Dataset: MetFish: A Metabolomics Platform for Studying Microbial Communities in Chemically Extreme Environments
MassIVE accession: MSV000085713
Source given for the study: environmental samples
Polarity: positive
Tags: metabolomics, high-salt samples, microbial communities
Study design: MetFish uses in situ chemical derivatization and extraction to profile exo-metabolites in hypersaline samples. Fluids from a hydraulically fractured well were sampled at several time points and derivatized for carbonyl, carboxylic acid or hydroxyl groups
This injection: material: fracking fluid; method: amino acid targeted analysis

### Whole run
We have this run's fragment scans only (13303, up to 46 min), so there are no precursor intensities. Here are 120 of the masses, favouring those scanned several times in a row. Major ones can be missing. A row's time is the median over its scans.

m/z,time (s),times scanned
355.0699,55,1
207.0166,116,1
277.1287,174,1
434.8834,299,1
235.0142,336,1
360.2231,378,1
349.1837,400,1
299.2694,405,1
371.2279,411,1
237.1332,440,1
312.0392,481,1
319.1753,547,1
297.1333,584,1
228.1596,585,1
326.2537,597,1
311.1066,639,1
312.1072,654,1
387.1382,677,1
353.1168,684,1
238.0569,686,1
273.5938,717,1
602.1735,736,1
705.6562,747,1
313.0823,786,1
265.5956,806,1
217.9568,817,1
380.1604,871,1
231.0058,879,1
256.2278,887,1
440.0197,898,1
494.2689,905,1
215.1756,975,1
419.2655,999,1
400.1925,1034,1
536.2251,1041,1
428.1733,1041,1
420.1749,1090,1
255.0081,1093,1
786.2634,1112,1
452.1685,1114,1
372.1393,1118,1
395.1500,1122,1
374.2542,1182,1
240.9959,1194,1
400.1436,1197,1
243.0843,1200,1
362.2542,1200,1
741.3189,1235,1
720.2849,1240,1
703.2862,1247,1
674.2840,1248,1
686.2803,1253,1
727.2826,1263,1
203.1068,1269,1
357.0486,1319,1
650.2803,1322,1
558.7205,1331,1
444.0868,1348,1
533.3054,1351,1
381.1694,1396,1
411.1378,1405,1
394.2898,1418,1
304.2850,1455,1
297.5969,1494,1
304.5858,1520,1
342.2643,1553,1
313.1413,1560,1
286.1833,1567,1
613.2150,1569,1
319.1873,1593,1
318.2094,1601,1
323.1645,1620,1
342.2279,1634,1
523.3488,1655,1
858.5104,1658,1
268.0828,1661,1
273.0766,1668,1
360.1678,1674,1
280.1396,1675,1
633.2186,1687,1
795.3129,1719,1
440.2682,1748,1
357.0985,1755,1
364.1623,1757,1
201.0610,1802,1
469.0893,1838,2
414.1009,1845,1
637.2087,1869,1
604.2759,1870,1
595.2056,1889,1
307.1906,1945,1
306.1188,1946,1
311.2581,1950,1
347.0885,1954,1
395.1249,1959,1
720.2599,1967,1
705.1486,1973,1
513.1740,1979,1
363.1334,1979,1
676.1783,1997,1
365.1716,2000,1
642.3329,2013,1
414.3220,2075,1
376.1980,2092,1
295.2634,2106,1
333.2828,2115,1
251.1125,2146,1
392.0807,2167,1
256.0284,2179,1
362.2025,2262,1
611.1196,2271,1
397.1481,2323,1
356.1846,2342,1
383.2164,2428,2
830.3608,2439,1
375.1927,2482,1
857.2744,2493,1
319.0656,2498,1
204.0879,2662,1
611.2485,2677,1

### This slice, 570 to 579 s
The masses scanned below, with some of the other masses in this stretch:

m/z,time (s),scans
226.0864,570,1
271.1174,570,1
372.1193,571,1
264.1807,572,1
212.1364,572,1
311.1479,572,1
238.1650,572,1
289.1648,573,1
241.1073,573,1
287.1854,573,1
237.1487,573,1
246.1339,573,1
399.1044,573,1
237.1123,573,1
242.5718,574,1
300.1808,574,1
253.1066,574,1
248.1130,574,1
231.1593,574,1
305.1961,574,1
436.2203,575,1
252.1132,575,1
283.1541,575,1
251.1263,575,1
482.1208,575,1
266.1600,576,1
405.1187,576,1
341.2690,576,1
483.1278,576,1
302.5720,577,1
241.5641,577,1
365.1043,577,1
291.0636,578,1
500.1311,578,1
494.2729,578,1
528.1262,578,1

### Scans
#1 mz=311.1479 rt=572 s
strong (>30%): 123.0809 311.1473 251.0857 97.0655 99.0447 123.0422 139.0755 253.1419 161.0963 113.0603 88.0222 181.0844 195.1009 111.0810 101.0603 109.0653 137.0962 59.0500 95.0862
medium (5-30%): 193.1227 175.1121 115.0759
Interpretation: Tentative composition C14H24NaO6+. Confidence 0.52.
Annotated peaks: 59.0500 C3H7O+ | 95.0862 C7H11+ | 97.0655 C6H9O+ | 99.0447 C5H7O2+ | 101.0603 C5H9O2+ | 109.0653 C7H9O+ | 111.0810 C7H11O+ | 113.0603 C6H9O2+ | 115.0759 C6H11O2+ | 123.0422 C5H8NaO2+ | 123.0809 C8H11O+ | 137.0962 C9H13O+ | 139.0755 C8H11O2+ | 161.0963 C11H13O+ | 175.1121 C12H15O+ | 181.0844 C8H14NaO3+ | 193.1227 C12H17O2+ | 195.1009 C9H16NaO3+ | 253.1419 C12H22NaO4+ (C2H2O2 lost) | 311.1473 precursor

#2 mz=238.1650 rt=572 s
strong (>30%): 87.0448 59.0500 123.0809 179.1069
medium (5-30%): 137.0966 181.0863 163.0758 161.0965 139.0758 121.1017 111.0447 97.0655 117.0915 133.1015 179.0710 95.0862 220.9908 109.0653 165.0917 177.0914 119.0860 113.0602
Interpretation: Tentative composition C10H24NO5+. This spectrum alone may not be enough to confirm it. Confidence 0.82.
Annotated peaks: 59.0500 C3H7O+ | 87.0448 C4H7O2+ | 95.0862 C7H11+ | 97.0655 C6H9O+ | 109.0653 C7H9O+ | 111.0447 C6H7O2+ | 113.0602 C6H9O2+ | 117.0915 C6H13O2+ | 119.0860 C9H11+ | 121.1017 C9H13+ | 123.0809 C8H11O+ | 137.0966 C9H13O+ | 139.0758 C8H11O2+

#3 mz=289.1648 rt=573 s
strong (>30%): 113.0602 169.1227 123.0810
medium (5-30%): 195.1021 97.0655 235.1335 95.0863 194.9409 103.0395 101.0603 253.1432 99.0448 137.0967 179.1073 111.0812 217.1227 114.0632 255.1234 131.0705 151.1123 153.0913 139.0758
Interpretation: Tentative composition C14H25O6+. Confidence 0.82.
Annotated peaks: 95.0863 C7H11+ | 97.0655 C6H9O+ | 99.0448 C5H7O2+ | 101.0603 C5H9O2+ | 103.0395 C4H7O3+ | 111.0812 C7H11O+ | 113.0602 C6H9O2+ | 123.0810 C8H11O+ | 131.0705 C6H11O3+ | 137.0967 C9H13O+ | 139.0758 C8H11O2+ | 151.1123 C10H15O+ | 153.0913 C9H13O2+ | 169.1227 C10H17O2+ | 179.1073 C11H15O2+ | 195.1021 C11H15O3+ | 217.1227 C14H17O2+ | 235.1335 C14H19O3+ (3 H2O lost) | 255.1234 C13H19O5+

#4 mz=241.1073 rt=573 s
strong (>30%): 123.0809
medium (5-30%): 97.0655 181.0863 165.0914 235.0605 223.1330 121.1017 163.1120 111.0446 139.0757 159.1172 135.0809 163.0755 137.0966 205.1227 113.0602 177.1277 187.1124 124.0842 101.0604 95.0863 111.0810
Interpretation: Ion C12H17O5+, likely [M+H]+ of C12H16O5; structure open. Confidence 0.79.
Annotated peaks: 95.0863 C7H11+ | 97.0655 C6H9O+ | 101.0604 C5H9O2+ | 111.0446 C6H7O2+ | 111.0810 C7H11O+ | 113.0602 C6H9O2+ | 121.1017 C9H13+ | 123.0809 C8H11O+ | 135.0809 C9H11O+ | 137.0966 C9H13O+ | 139.0757 C8H11O2+ | 163.0755 C10H11O2+ (C2H6O3 lost) | 163.1120 C11H15O+ (CH2O4 lost) | 165.0914 C10H13O2+ (C2H4O3 lost) | 181.0863 C10H13O3+ (C2H4O2 lost)

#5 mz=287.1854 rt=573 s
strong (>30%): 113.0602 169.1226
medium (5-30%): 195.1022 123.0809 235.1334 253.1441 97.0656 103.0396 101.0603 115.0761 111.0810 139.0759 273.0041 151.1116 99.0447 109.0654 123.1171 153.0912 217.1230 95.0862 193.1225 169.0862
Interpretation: Tentative composition C15H27O5+. Confidence 0.59.
Annotated peaks: 95.0862 C7H11+ | 97.0656 C6H9O+ | 99.0447 C5H7O2+ | 101.0603 C5H9O2+ | 103.0396 C4H7O3+ | 109.0654 C7H9O+ | 111.0810 C7H11O+ | 113.0602 C6H9O2+ | 115.0761 C6H11O2+ | 123.0809 C8H11O+ | 123.1171 C9H15+ | 139.0759 C8H11O2+ | 151.1116 C10H15O+ | 153.0912 C9H13O2+ | 169.0862 C9H13O3+ | 169.1226 C10H17O2+ | 193.1225 C12H17O2+ | 217.1230 C14H17O2+ | 235.1334 C14H19O3+ | 253.1441 C14H21O4+

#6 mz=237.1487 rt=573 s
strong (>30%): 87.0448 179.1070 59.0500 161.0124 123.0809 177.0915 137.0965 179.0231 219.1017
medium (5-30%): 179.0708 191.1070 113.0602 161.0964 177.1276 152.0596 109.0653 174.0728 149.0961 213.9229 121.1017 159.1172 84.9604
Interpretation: Ion C14H21O3+, likely [M+H]+ of C14H20O3; structure open. Confidence 0.93.
Annotated peaks: 59.0500 C3H7O+ | 87.0448 C4H7O2+ | 109.0653 C7H9O+ | 113.0602 C6H9O2+ | 121.1017 C9H13+ | 123.0809 C8H11O+ | 137.0965 C9H13O+ | 149.0961 C10H13O+ (C4H8O2 lost) | 159.1172 C12H15+ (C2H6O3 lost) | 161.0964 C11H13O+ (C3H8O2 lost) | 177.0915 C11H13O2+ (C3H8O lost) | 177.1276 C12H17O+ (C2H4O2 lost) | 179.0708 C10H11O3+ (C4H10 lost) | 179.1070 C11H15O2+ (C3H6O lost) | 191.1070 C12H15O2+ (C2H6O lost)

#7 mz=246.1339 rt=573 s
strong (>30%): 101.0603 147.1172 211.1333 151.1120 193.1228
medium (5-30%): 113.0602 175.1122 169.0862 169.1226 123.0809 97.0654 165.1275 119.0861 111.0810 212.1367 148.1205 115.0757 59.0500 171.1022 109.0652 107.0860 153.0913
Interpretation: Tentative composition C11H20NO5+. This spectrum alone may not be enough to confirm it. Some main peaks are unassigned, so the spectrum may be mixed.

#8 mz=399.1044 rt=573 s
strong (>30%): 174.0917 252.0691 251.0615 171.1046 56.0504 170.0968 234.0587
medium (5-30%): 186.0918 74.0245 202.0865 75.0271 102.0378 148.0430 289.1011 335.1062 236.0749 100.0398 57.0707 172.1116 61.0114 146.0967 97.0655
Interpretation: Tentatively CN(C)c1cccc2c(S(=O)(=O)NC(CCS(C)=O)C(=O)O)cccc12 or a related isomer (C17H22N2O5S2, [M+H]+). Confidence 0.50.
Annotated peaks: 56.0504 C3H6N+ | 57.0707 C4H9+ | 61.0114 C2H5S+ | 74.0245 C2H4NO2+ | 75.0271 C3H7S+ | 97.0655 C6H9O+ | 100.0398 C4H6NO2+ | 102.0378 C4H8NS+ | 146.0967 C10H12N+ | 148.0430 C5H10NO2S+ | 186.0918 C12H12NO+ | 202.0865 C12H12NO2+ | 234.0587 C12H12NO2S+ | 236.0749 C12H14NO2S+ | 251.0615 C12H13NO3S+• | 289.1011 C15H17N2O2S+
Chance of each structure for C17H22N2O5S2 [M+H]+: CN(C)c1cccc2c(S(=O)(=O)NC(CCS(C)=O)C(=O)O)cccc12 0.33 | other 0.67

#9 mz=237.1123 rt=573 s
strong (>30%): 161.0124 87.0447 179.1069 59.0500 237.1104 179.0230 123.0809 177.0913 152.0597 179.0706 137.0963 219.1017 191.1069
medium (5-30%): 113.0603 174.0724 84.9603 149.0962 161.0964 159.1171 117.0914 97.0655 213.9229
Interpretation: Precursor loses H2O to 219.1017, CH2O2 to 191.1069, C2H4O2 to 177.0913. By mass alone: 159.1171 C12H15+, 123.0809 C8H11O+, 117.0914 C6H13O2+, 113.0603 C6H9O2+, 97.0655 C6H9O+, 87.0447 C4H7O2+, 59.0500 C3H7O+. No formula scored well. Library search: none.

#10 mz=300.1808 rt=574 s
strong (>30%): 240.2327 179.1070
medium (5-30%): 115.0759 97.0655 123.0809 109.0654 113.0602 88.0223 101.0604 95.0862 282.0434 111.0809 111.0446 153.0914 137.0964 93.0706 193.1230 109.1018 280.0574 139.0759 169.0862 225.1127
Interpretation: Ion C15H26NO5+, likely [M+NH4]+ of C15H22O5; structure open. Confidence 0.94.
Annotated peaks: 93.0706 C7H9+ | 95.0862 C7H11+ | 97.0655 C6H9O+ | 101.0604 C5H9O2+ | 109.0654 C7H9O+ | 109.1018 C8H13+ | 111.0446 C6H7O2+ | 111.0809 C7H11O+ | 113.0602 C6H9O2+ | 115.0759 C6H11O2+ | 123.0809 C8H11O+ | 137.0964 C9H13O+ | 139.0759 C8H11O2+ | 153.0914 C9H13O2+ | 169.0862 C9H13O3+ | 179.1070 C11H15O2+ | 193.1230 C12H17O2+ | 225.1127 C12H17O4+ (C3H9NO lost)

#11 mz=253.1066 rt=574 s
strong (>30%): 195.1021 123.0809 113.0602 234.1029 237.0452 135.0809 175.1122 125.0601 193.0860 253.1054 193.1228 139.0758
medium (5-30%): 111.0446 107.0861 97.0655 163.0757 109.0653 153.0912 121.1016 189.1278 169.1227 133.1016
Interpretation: Ion C11H18NaO5+, likely [M+Na]+ of C11H18O5; structure open. Confidence 0.79.
Annotated peaks: 97.0655 C6H9O+ | 107.0861 C8H11+ | 109.0653 C7H9O+ | 111.0446 C6H7O2+ | 113.0602 C6H9O2+ | 121.1016 C9H13+ | 123.0809 C8H11O+ | 125.0601 C7H9O2+ | 133.1016 C10H13+ | 135.0809 C9H11O+ | 139.0758 C8H11O2+ | 153.0912 C9H13O2+ | 163.0757 C10H11O2+ | 169.1227 C10H17O2+ (CHNaO3 lost) | 193.0860 C11H13O3+ | 195.1021 C11H15O3+ | 253.1054 precursor

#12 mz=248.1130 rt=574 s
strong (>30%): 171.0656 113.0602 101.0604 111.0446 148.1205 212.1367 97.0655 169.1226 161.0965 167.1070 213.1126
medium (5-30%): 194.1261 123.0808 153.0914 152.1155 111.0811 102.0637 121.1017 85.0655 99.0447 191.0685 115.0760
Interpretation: Tentative composition C10H18NO6+. Confidence 0.59.
Annotated peaks: 85.0655 C5H9O+ | 97.0655 C6H9O+ | 99.0447 C5H7O2+ | 101.0604 C5H9O2+ | 111.0446 C6H7O2+ | 111.0811 C7H11O+ | 113.0602 C6H9O2+ | 115.0760 C6H11O2+ | 121.1017 C9H13+ | 123.0808 C8H11O+ | 153.0914 C9H13O2+ (CH5NO4 lost) | 171.0656 C8H11O4+ (C2H7NO2 lost)

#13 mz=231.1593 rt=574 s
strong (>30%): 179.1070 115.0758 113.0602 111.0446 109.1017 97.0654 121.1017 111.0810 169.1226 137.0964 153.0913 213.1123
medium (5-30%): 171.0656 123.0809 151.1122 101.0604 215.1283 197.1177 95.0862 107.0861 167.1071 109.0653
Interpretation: Ion C12H23O4+, likely [M+H]+ of C12H22O4; structure open. Confidence 1.00.
Annotated peaks: 95.0862 C7H11+ | 97.0654 C6H9O+ | 101.0604 C5H9O2+ | 107.0861 C8H11+ | 109.0653 C7H9O+ | 109.1017 C8H13+ | 111.0446 C6H7O2+ | 111.0810 C7H11O+ | 113.0602 C6H9O2+ | 115.0758 C6H11O2+ | 121.1017 C9H13+ | 123.0809 C8H11O+ | 137.0964 C9H13O+ | 151.1122 C10H15O+ | 153.0913 C9H13O2+ | 167.1071 C10H15O2+ | 169.1226 C10H17O2+ (C2H6O2 lost) | 179.1070 C11H15O2+ | 197.1177 C11H17O3+ | 215.1283 C11H19O4+ (CH4 lost)
Chance of each structure for C12H22O4 [M+H]+: Dodecanedioic acid, O=C(O)CCCCCCCCCCC(=O)O 0.16 | 10-ethoxy-10-oxodecanoic acid, CCOC(=O)CCCCCCCCC(=O)O 0.04 | [(E,6S)-6,7-dihydroxy-3,7-dimethyloct-2-enyl] acetate, CC(=O)OCC=C(C)CCC(O)C(C)(C)O 0.04 | 2,3-dihydroxydodecane-4,7-dione, CCCCCC(=O)CCC(=O)C(O)C(C)O 0.03 | other 0.73

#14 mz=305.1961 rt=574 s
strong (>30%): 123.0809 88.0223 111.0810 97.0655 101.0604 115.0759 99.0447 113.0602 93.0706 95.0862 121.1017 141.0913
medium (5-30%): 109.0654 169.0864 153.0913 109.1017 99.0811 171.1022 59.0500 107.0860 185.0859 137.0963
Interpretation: By mass alone: 115.0759 C6H11O2+, 113.0602 C6H9O2+, 111.0810 C7H11O+, 109.1017 C8H13+, 101.0604 C5H9O2+, 99.0811 C6H11O+, 99.0447 C5H7O2+, 97.0655 C6H9O+, 95.0862 C7H11+, 93.0706 C7H9+, 59.0500 C3H7O+. No formula scored well. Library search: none.

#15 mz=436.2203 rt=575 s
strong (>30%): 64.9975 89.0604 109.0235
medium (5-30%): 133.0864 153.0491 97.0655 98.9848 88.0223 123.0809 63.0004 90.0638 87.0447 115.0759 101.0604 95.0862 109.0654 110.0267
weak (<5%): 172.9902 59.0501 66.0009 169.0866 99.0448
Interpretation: By mass alone: 133.0864 C6H13O3+, 123.0809 C8H11O+, 115.0759 C6H11O2+, 109.0654 C7H9O+, 101.0604 C5H9O2+, 97.0655 C6H9O+, 95.0862 C7H11+, 89.0604 C4H9O2+, 87.0447 C4H7O2+. No formula scored well. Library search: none.

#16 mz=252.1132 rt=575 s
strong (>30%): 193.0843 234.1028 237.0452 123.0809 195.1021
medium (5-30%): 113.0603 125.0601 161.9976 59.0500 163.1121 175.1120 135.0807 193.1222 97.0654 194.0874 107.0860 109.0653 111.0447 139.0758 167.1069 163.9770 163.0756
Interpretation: Precursor loses H2O to 234.1028. By mass alone: 123.0809 C8H11O+, 113.0603 C6H9O2+, 109.0653 C7H9O+, 107.0860 C8H11+, 97.0654 C6H9O+, 59.0500 C3H7O+. No formula scored well. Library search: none.

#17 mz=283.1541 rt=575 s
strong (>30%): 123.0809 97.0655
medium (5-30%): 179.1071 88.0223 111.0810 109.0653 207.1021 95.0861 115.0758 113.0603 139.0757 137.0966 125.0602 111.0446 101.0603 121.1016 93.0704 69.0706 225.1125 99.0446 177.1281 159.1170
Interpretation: Composition C15H23O5+; not identified further. Confidence 0.97.
Annotated peaks: 69.0706 C5H9+ | 93.0704 C7H9+ | 95.0861 C7H11+ | 97.0655 C6H9O+ | 99.0446 C5H7O2+ | 101.0603 C5H9O2+ | 109.0653 C7H9O+ | 111.0446 C6H7O2+ | 111.0810 C7H11O+ | 113.0603 C6H9O2+ | 115.0758 C6H11O2+ | 121.1016 C9H13+ | 123.0809 C8H11O+ | 125.0602 C7H9O2+ | 137.0966 C9H13O+ | 139.0757 C8H11O2+ | 159.1170 C12H15+ | 177.1281 C12H17O+ | 179.1071 C11H15O2+ | 207.1021 C12H15O3+ (C3H8O2 lost) | 225.1125 C12H17O4+ (C3H6O lost)

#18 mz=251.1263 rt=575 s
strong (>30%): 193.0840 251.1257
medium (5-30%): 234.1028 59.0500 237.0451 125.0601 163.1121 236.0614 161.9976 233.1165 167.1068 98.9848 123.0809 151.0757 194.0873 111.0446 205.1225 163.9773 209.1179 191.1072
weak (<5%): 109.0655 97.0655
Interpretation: Tentative composition C12H20NaO4+. Another ion of the same compound would help confirm this. Confidence 0.70.
Annotated peaks: 59.0500 C3H7O+ | 97.0655 C6H9O+ | 109.0655 C7H9O+ | 111.0446 C6H7O2+ | 123.0809 C8H11O+ | 125.0601 C7H9O2+ | 151.0757 C9H11O2+ | 163.1121 C11H15O+ | 167.1068 C10H15O2+ (C2H5NaO2 lost) | 191.1072 C12H15O2+ | 193.0840 C9H14NaO3+ (C3H6O lost) | 209.1179 C12H17O3+ | 233.1165 C12H18NaO3+ (H2O lost) | 251.1257 precursor

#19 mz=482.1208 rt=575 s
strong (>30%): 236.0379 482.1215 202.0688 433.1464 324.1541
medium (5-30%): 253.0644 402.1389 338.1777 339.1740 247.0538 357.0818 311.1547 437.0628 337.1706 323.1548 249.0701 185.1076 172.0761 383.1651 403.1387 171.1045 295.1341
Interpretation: Ion C24H24N3O4S2+, likely [M+H]+ of C24H23N3O4S2; structure open. Confidence 0.72.
Annotated peaks: 172.0761 C11H10NO+ | 185.1076 C12H13N2+ | 202.0688 C12H12NS+ | 247.0538 C12H11N2O2S+ | 249.0701 C12H13N2O2S+ | 295.1341 C19H19O3+ | 311.1547 C22H19N2+ | 323.1548 C23H19N2+ | 339.1740 C23H21N3+• | 357.0818 C14H19N3O4S2+• | 383.1651 C24H21N3O2+• | 433.1464 C24H23N3O3S+• | 437.0628 C22H17N2O4S2+ (C2H7N lost) | 482.1215 precursor

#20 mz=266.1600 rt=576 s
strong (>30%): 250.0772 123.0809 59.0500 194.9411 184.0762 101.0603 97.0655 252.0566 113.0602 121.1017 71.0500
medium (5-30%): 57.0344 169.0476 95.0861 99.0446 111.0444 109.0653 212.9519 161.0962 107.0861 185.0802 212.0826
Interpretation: By mass alone: 101.0603 C5H9O2+, 71.0500 C4H7O+, 59.0500 C3H7O+, 57.0344 C3H5O+. No formula scored well. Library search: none.

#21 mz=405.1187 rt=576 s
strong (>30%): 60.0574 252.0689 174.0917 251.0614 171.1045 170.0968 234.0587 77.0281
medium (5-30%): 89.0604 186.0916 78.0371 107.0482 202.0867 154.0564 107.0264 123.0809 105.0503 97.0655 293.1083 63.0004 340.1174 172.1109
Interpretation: By mass alone: 123.0809 C8H11O+, 97.0655 C6H9O+, 89.0604 C4H9O2+. No formula scored well. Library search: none.

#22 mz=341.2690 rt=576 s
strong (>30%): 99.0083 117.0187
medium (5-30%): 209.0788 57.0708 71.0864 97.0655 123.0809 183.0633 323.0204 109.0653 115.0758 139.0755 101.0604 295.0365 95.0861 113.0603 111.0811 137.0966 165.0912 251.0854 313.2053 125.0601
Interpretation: Ion C20H37O4+, likely [M+H]+ of C20H36O4; structure open. Confidence 0.97.
Annotated peaks: 57.0708 C4H9+ | 71.0864 C5H11+ | 95.0861 C7H11+ | 97.0655 C6H9O+ | 99.0083 C4H3O3+ | 101.0604 C5H9O2+ | 109.0653 C7H9O+ | 111.0811 C7H11O+ | 113.0603 C6H9O2+ | 115.0758 C6H11O2+ | 117.0187 C4H5O4+ | 123.0809 C8H11O+ | 125.0601 C7H9O2+ | 137.0966 C9H13O+ | 139.0755 C8H11O2+ | 165.0912 C10H13O2+

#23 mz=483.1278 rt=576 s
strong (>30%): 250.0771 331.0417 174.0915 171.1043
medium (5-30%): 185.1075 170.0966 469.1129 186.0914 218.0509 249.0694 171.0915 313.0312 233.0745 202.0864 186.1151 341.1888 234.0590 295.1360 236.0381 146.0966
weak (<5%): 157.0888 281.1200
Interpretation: By mass alone: 146.0966 C10H12N+. No formula scored well. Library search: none.

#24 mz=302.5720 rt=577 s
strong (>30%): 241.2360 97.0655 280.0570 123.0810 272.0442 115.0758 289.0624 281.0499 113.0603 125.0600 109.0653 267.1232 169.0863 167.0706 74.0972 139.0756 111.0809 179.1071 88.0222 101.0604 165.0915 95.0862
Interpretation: By mass alone: 101.0604 C5H9O2+, 97.0655 C6H9O+, 95.0862 C7H11+, 74.0972 C4H12N+. No formula scored well. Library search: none.

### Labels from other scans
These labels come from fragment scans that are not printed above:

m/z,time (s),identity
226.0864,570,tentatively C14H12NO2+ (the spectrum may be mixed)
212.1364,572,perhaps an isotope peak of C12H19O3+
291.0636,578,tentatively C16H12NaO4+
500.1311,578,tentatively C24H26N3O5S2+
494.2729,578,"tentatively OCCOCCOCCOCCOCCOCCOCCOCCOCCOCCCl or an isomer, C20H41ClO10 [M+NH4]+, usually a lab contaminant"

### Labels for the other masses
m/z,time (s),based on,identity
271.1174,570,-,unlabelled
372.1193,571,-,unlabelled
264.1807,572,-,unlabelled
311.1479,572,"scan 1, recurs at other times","tentatively C14H24NaO6+ (perhaps background, or a peak's tail)"
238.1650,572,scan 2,tentatively C10H24NO5+
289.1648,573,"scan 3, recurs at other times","tentatively C14H25O6+ (perhaps background, or a peak's tail)"
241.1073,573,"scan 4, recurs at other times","probably C12H16O5 [M+H]+ (perhaps background, or a peak's tail)"
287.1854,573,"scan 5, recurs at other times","tentatively C15H27O5+ (perhaps background, or a peak's tail)"
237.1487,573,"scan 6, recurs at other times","probably C14H20O3 [M+H]+ (perhaps background, or a peak's tail)"
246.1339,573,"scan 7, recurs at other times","tentatively C11H20NO5+ (the spectrum may be mixed) (perhaps background, or a peak's tail)"
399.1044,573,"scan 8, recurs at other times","tentatively CN(C)c1cccc2c(S(=O)(=O)NC(CCS(C)=O)C(=O)O)cccc12 or an isomer, C17H22N2O5S2 [M+H]+ (perhaps background, or a peak's tail)"
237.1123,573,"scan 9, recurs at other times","unlabelled (perhaps background, or a peak's tail)"
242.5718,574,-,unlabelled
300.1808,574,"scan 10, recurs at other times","probably C15H22O5 [M+NH4]+ (perhaps background, or a peak's tail)"
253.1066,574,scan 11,probably C11H18O5 [M+Na]+
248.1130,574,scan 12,tentatively C10H18NO6+
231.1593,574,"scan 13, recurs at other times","probably C12H22O4 [M+H]+ (perhaps background, or a peak's tail)"
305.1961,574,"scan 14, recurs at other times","unlabelled (perhaps background, or a peak's tail)"
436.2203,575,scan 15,unlabelled
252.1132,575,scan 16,unlabelled
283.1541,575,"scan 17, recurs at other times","C15H23O5+ (perhaps background, or a peak's tail)"
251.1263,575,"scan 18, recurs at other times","tentatively C12H20NaO4+ (perhaps background, or a peak's tail)"
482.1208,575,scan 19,probably C24H23N3O4S2 [M+H]+
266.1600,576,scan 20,unlabelled
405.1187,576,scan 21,unlabelled
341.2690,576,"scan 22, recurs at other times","probably C20H36O4 [M+H]+ (perhaps background, or a peak's tail)"
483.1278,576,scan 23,unlabelled
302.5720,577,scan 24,unlabelled
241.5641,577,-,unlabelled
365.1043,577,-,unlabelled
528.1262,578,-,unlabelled